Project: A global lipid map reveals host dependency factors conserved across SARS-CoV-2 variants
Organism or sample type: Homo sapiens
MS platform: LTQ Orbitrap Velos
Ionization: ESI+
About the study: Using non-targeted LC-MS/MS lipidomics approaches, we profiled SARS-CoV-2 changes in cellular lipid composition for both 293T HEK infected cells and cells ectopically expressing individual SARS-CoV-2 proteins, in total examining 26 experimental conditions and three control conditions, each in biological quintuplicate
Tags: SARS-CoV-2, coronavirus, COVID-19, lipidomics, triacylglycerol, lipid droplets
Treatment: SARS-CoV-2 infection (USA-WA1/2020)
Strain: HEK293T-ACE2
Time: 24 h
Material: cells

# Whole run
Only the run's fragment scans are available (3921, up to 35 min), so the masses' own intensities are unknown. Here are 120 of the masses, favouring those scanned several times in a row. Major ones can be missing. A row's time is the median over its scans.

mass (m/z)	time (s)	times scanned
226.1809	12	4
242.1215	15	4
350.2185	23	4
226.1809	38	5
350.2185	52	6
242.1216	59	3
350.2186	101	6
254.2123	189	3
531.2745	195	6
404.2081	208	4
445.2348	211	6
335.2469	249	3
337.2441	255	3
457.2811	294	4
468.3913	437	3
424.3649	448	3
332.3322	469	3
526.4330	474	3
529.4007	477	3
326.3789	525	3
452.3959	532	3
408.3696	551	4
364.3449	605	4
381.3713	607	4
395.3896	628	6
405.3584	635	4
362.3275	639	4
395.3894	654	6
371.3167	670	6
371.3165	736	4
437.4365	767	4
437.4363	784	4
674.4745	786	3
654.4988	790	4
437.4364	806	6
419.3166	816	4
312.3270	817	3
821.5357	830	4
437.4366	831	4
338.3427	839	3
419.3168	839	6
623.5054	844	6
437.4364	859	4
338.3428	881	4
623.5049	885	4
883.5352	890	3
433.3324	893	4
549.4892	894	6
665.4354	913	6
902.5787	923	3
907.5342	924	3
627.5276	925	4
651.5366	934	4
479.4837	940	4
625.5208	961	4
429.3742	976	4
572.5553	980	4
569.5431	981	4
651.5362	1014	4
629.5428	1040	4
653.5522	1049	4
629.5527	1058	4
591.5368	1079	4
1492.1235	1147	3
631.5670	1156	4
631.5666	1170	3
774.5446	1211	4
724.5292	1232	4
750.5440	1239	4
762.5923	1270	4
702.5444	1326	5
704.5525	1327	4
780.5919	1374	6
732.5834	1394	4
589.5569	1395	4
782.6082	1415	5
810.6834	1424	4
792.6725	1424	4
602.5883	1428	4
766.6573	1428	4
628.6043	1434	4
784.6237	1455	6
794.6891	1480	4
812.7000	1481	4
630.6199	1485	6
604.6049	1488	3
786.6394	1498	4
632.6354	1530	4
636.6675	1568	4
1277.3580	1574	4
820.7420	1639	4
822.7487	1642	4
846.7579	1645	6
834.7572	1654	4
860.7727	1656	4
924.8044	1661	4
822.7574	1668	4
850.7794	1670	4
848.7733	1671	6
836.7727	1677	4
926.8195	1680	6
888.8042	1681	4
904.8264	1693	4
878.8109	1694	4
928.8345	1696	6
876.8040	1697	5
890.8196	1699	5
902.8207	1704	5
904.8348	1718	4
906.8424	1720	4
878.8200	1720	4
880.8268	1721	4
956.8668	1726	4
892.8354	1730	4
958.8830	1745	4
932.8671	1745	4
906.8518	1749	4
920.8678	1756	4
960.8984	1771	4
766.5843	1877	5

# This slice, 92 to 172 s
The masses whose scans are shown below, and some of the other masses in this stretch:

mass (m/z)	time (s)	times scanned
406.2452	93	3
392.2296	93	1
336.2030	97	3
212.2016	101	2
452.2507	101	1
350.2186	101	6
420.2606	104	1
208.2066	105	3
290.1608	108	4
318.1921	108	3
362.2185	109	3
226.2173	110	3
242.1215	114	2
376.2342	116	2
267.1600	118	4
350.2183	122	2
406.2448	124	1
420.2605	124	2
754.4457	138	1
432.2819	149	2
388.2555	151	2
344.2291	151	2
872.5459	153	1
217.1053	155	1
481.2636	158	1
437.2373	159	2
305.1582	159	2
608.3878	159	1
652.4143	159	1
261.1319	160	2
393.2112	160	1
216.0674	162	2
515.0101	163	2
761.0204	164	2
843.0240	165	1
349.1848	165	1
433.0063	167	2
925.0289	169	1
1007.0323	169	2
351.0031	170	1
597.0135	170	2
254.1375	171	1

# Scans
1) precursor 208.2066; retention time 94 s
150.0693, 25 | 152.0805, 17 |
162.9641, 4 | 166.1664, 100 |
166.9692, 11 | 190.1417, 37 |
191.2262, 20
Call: Best ion formula, uncertain: C14H26N+. Much of the strong signal is not assigned to this ion.

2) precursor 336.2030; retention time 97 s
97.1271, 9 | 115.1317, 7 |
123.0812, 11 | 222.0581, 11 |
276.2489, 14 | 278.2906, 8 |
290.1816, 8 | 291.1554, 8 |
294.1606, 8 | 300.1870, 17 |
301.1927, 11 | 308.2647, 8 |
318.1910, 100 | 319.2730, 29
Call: By mass alone: 123.0812 C8H11O+. Candidate ion formulas, none certain: C15H30NO7+, score 0.43.

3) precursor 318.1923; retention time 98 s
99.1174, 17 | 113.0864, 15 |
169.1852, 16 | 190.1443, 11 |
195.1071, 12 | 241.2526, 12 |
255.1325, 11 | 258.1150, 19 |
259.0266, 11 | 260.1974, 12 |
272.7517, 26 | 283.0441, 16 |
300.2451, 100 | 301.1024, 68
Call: By mass alone: 99.1174 C7H15+.

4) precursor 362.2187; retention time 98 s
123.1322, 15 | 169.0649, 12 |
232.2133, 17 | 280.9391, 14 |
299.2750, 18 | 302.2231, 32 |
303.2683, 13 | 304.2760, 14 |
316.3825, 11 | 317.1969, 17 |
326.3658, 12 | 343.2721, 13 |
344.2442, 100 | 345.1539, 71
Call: Mass differences fit CH3NO to 317.1969.

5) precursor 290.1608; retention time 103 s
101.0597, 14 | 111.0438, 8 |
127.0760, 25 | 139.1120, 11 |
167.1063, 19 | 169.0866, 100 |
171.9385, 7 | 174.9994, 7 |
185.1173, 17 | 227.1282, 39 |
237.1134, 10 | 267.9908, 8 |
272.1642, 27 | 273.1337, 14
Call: C13H24NO6+; most likely C13H20O6 as [M+NH4]+. No structure assigned.
Candidates for C13H20O6 [M+NH4]+, with the chance of each: 0.05 6,8-dioxotridecanedioic acid, O=C(O)CCCCC(=O)CC(=O)CCCCC(=O)O; 0.03 CCC1CC(=O)OC(C)CC(=O)OC(C)CC(=O)O1; 0.03 CC(C)(CC(=O)CC(=O)CC(C)(C)C(=O)O)C(=O)O (in silico); 0.89 not listed
Fragment ions: 273.1337 C13H21O6+ (loss of NH3); 237.1134 C13H17O4+ (loss of 2 H2O + NH3); 227.1282 C12H19O4+ (loss of CH5NO2); 185.1173 C10H17O3+ (loss of C3H7NO3); 169.0866 C9H13O3+ (loss of C4H11NO3); 167.1063 C10H15O2+ (loss of C3H9NO4); 139.1120 C9H15O+ (loss of C4H9NO5); 127.0760 C7H11O2+ (loss of C6H13NO4); 111.0438 C6H7O2+ (loss of C7H17NO4); 101.0597 C5H9O2+ (loss of C8H15NO4)

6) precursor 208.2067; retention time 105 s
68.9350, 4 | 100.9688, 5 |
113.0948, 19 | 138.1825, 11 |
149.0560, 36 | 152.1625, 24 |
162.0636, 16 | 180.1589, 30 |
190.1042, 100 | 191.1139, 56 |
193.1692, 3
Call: Best ion formula, uncertain: C14H26N+. Much of the strong signal is not assigned to this ion.

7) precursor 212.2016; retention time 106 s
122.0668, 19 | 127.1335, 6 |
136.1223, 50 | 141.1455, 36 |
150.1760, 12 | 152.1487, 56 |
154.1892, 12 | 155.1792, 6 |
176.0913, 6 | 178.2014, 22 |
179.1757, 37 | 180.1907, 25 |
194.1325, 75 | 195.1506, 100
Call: Best ion formula, uncertain: C13H26NO+. A better scan would help confirm this. Much of the strong signal is not assigned to this ion.

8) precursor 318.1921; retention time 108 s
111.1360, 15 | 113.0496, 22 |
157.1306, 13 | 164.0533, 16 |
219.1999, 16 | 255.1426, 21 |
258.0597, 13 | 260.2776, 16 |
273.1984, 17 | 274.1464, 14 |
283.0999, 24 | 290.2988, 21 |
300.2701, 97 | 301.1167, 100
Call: No confident match or formula.

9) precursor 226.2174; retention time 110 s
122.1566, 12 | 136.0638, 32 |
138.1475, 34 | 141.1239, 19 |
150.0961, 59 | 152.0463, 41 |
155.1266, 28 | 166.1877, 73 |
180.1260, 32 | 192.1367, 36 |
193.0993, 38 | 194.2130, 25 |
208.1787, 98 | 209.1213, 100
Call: Best ion formula, uncertain: C14H28NO+. A better scan would help confirm this. Much of the strong signal is not assigned to this ion.

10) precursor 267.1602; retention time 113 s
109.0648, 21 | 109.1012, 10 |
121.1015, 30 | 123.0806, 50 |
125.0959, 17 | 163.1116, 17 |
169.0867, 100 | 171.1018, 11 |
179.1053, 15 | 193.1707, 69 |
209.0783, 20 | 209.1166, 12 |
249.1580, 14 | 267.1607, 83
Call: C15H23O4+; most likely C15H22O4 as [M+H]+. No structure assigned.
Fragment ions: 267.1607 C15H23O4+ (precursor); 171.1018 C9H15O3+ (loss of C6H8O); 169.0867 C9H13O3+ (loss of C6H10O); 163.1116 C11H15O+ (loss of C4H8O3); 125.0959 C8H13O+ (loss of C7H10O3); 123.0806 C8H11O+ (loss of C7H12O3); 121.1015 C9H13+ (loss of C6H10O4); 109.1012 C8H13+ (loss of C7H10O4); 109.0648 C7H9O+ (loss of C8H14O3)

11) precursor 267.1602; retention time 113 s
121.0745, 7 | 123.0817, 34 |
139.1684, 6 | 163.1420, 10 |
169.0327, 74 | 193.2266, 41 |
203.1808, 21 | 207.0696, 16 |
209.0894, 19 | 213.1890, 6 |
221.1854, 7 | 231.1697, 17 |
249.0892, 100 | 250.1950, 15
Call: Ion formula C15H23O4+; adduct and structure open. A better scan would help confirm this. Much of the strong signal is not assigned to this ion.

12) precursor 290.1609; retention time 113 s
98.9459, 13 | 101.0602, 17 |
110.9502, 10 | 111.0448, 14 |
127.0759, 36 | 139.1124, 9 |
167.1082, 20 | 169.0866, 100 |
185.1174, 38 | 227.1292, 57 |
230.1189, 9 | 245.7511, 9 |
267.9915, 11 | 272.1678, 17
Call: C13H24NO6+; most likely C13H20O6 as [M+NH4]+. No structure assigned.
Candidates for C13H20O6 [M+NH4]+, with the chance of each: 0.05 6,8-dioxotridecanedioic acid, O=C(O)CCCCC(=O)CC(=O)CCCCC(=O)O; 0.03 CCC1CC(=O)OC(C)CC(=O)OC(C)CC(=O)O1; 0.03 CC(C)(CC(=O)CC(=O)CC(C)(C)C(=O)O)C(=O)O (in silico); 0.89 not listed
Fragment ions: 227.1292 C12H19O4+ (loss of CH5NO2); 185.1174 C10H17O3+ (loss of C3H7NO3); 169.0866 C9H13O3+ (loss of C4H11NO3); 167.1082 C10H15O2+ (loss of C3H9NO4); 139.1124 C9H15O+ (loss of C4H9NO5); 127.0759 C7H11O2+ (loss of C6H13NO4); 111.0448 C6H7O2+ (loss of C7H17NO4); 101.0602 C5H9O2+ (loss of C8H15NO4)

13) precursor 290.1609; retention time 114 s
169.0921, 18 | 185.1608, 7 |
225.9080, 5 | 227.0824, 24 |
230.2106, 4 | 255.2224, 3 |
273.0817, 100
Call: Ion formula C13H24NO6+; adduct and structure open. A better scan would help confirm this. Much of the strong signal is not assigned to this ion.

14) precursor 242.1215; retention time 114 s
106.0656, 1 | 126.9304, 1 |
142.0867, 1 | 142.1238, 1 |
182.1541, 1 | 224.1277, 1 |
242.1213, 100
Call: Best ion formula, uncertain: C12H20NO2S+. A better scan would help confirm this.
Fragment ions: 242.1213 C12H20NO2S+ (precursor); 182.1541 C11H20NO+ (loss of COS); 142.1238 C8H16NO+ (loss of C4H4OS); 142.0867 C7H12NO2+ (loss of C5H8S); 106.0656 C7H8N+ (loss of C5H12O2S)

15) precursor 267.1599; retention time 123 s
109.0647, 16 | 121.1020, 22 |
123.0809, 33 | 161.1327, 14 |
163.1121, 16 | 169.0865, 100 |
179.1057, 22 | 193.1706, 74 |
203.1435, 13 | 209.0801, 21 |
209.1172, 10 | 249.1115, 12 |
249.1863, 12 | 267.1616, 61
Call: C15H23O4+; most likely C15H22O4 as [M+H]+. No structure assigned.
Fragment ions: 267.1616 C15H23O4+ (precursor); 209.1172 C12H17O3+ (loss of C3H6O); 203.1435 C14H19O+ (loss of CH2O2 + H2O); 169.0865 C9H13O3+ (loss of C6H10O); 163.1121 C11H15O+ (loss of C4H8O3); 161.1327 C12H17+ (loss of C3H6O4); 123.0809 C8H11O+ (loss of C7H12O3); 121.1020 C9H13+ (loss of C6H10O4); 109.0647 C7H9O+ (loss of C8H14O3)

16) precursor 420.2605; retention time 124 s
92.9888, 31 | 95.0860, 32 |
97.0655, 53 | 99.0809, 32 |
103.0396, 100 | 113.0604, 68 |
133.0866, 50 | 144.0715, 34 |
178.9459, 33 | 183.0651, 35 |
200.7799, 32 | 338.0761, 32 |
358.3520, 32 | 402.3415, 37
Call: Best ion formula, uncertain: C20H38NO8+.
Candidates for C20H34O8 [M+NH4]+, with the chance of each: 0.13 Botcinolide, CCCCC(O)C=CC(=O)OC1C(C)OC(=O)C(C)C(O)C(C)(O)C(O)C1C; 0.87 not listed
Fragment ions: 183.0651 C9H11O4+; 133.0866 C6H13O3+; 113.0604 C6H9O2+; 103.0396 C4H7O3+; 99.0809 C6H11O+; 97.0655 C6H9O+; 95.0860 C7H11+

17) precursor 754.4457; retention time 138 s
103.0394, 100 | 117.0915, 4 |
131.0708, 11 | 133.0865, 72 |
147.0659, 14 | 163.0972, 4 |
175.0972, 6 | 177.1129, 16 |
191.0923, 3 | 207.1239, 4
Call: C32H68NO18+; most likely C32H64O18 as [M+NH4]+. No structure assigned.
Fragment ions: 177.1129 C8H17O4+; 175.0972 C8H15O4+; 163.0972 C7H15O4+; 147.0659 C6H11O4+; 133.0865 C6H13O3+; 131.0708 C6H11O3+; 117.0915 C6H13O2+; 103.0394 C4H7O3+

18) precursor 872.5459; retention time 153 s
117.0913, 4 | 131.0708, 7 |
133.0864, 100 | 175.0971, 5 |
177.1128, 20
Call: C38H82NO20+; most likely C38H78O20 as [M+NH4]+. No structure assigned.
Candidates for C38H78O20 [M+NH4]+, with the chance of each: 0.47 OCCOCCOCCOCCOCCOCCOCCOCCOCCOCCOCCOCCOCCOCCOCCOCCOCCOCCOCCO; 0.53 not listed
Fragment ions: 177.1128 C8H17O4+; 175.0971 C8H15O4+; 133.0864 C6H13O3+; 131.0708 C6H11O3+

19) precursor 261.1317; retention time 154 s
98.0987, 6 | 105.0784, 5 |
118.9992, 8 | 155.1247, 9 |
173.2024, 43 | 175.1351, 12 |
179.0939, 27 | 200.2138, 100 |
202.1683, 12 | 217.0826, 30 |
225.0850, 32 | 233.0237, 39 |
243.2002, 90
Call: Best ion formula, uncertain: C10H22NaO6+. A better scan would help confirm this. Much of the strong signal is not assigned to this ion.

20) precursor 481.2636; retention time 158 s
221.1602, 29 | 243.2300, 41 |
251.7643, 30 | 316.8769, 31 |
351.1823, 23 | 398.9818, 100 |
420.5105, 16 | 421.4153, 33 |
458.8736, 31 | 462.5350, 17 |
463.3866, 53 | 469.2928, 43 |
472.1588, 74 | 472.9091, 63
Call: Best ion formula, uncertain: C20H42NaO11+. Another ion of the same compound would help confirm this.

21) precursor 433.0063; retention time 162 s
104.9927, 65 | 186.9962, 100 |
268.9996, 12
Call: Probably not a sample metabolite as such: salt cluster ion, C10H15O10Na6+.

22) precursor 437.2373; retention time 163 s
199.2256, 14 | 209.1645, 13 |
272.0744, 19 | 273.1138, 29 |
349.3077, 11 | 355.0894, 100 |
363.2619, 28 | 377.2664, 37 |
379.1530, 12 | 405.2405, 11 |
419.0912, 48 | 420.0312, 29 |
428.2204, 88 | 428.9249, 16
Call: Best ion formula, uncertain: C18H38NaO10+. Another ion of the same compound would help confirm this.

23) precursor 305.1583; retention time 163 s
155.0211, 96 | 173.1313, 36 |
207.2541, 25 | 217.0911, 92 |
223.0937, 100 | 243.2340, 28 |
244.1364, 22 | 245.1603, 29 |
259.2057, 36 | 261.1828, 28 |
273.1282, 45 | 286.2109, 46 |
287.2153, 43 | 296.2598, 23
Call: Ion formula C12H26NaO7+; adduct and structure open. Another ion of the same compound would help confirm this. Much of the strong signal is not assigned to this ion.

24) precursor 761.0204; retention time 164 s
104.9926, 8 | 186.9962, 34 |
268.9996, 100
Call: Probably not a sample metabolite as such: salt cluster ion, C18H27O18Na10+.

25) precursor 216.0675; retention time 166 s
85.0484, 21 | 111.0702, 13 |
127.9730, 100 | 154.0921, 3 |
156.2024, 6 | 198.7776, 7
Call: Best ion formula, uncertain: C7H15NNaO3S+. A better scan would help confirm this. Much of the strong signal is not assigned to this ion.

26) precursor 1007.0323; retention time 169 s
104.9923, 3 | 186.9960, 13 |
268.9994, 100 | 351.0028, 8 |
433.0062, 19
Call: Probably not a sample metabolite as such: salt cluster ion, C24H36O24Na13+.

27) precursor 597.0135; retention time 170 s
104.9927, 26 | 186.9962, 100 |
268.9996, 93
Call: Probably not a sample metabolite as such: salt cluster ion, C14H21O14Na8+.

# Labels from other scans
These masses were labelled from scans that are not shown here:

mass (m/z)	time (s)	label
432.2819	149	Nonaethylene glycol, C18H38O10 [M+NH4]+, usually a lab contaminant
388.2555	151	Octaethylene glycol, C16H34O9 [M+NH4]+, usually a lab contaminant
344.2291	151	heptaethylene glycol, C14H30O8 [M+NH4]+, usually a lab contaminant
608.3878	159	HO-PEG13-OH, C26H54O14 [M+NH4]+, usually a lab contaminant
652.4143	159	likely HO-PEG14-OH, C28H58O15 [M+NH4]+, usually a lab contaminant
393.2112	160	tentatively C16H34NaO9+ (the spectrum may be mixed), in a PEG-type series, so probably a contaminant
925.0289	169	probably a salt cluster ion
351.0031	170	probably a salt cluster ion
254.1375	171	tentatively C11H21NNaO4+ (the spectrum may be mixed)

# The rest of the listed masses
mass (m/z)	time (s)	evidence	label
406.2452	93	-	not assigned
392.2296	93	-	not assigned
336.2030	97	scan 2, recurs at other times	not assigned (perhaps background, or a peak's tail)
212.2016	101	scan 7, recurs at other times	tentatively C13H26NO+ (the spectrum may be mixed) (perhaps background, or a peak's tail)
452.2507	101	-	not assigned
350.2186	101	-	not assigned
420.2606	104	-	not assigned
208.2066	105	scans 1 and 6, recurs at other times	tentatively C14H26N+ (the spectrum may be mixed) (perhaps background, or a peak's tail)
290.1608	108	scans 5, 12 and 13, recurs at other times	probably C13H20O6 [M+NH4]+ (perhaps background, or a peak's tail)
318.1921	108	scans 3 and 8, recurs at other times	not assigned (perhaps background, or a peak's tail)
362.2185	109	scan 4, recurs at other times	not assigned (perhaps background, or a peak's tail)
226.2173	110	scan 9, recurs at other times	tentatively C14H28NO+ (the spectrum may be mixed) (perhaps background, or a peak's tail)
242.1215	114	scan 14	tentatively C12H20NO2S+
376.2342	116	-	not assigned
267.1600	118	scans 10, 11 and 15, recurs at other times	probably C15H22O4 [M+H]+ (perhaps background, or a peak's tail)
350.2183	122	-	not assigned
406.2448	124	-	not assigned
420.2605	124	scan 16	tentatively C20H38NO8+
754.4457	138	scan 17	probably C32H64O18 [M+NH4]+
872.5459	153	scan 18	probably C38H78O20 [M+NH4]+
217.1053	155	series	probably a PEG-type polymer or detergent, in a series with steps of C2H4O
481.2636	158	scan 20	tentatively C20H42NaO11+, in a PEG-type series, so probably a contaminant
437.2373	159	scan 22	tentatively C18H38NaO10+, in a PEG-type series, so probably a contaminant
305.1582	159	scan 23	probably C12H26NaO7+ (the spectrum may be mixed), in a PEG-type series, so probably a contaminant
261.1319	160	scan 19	tentatively C10H22NaO6+ (the spectrum may be mixed), in a PEG-type series, so probably a contaminant
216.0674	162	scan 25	tentatively C7H15NNaO3S+ (the spectrum may be mixed)
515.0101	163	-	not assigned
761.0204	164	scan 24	probably a salt cluster ion
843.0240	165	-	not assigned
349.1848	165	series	probably a PEG-type polymer or detergent, in a series with steps of C2H4O
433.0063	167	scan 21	probably a salt cluster ion
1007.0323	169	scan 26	probably a salt cluster ion
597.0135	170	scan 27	probably a salt cluster ion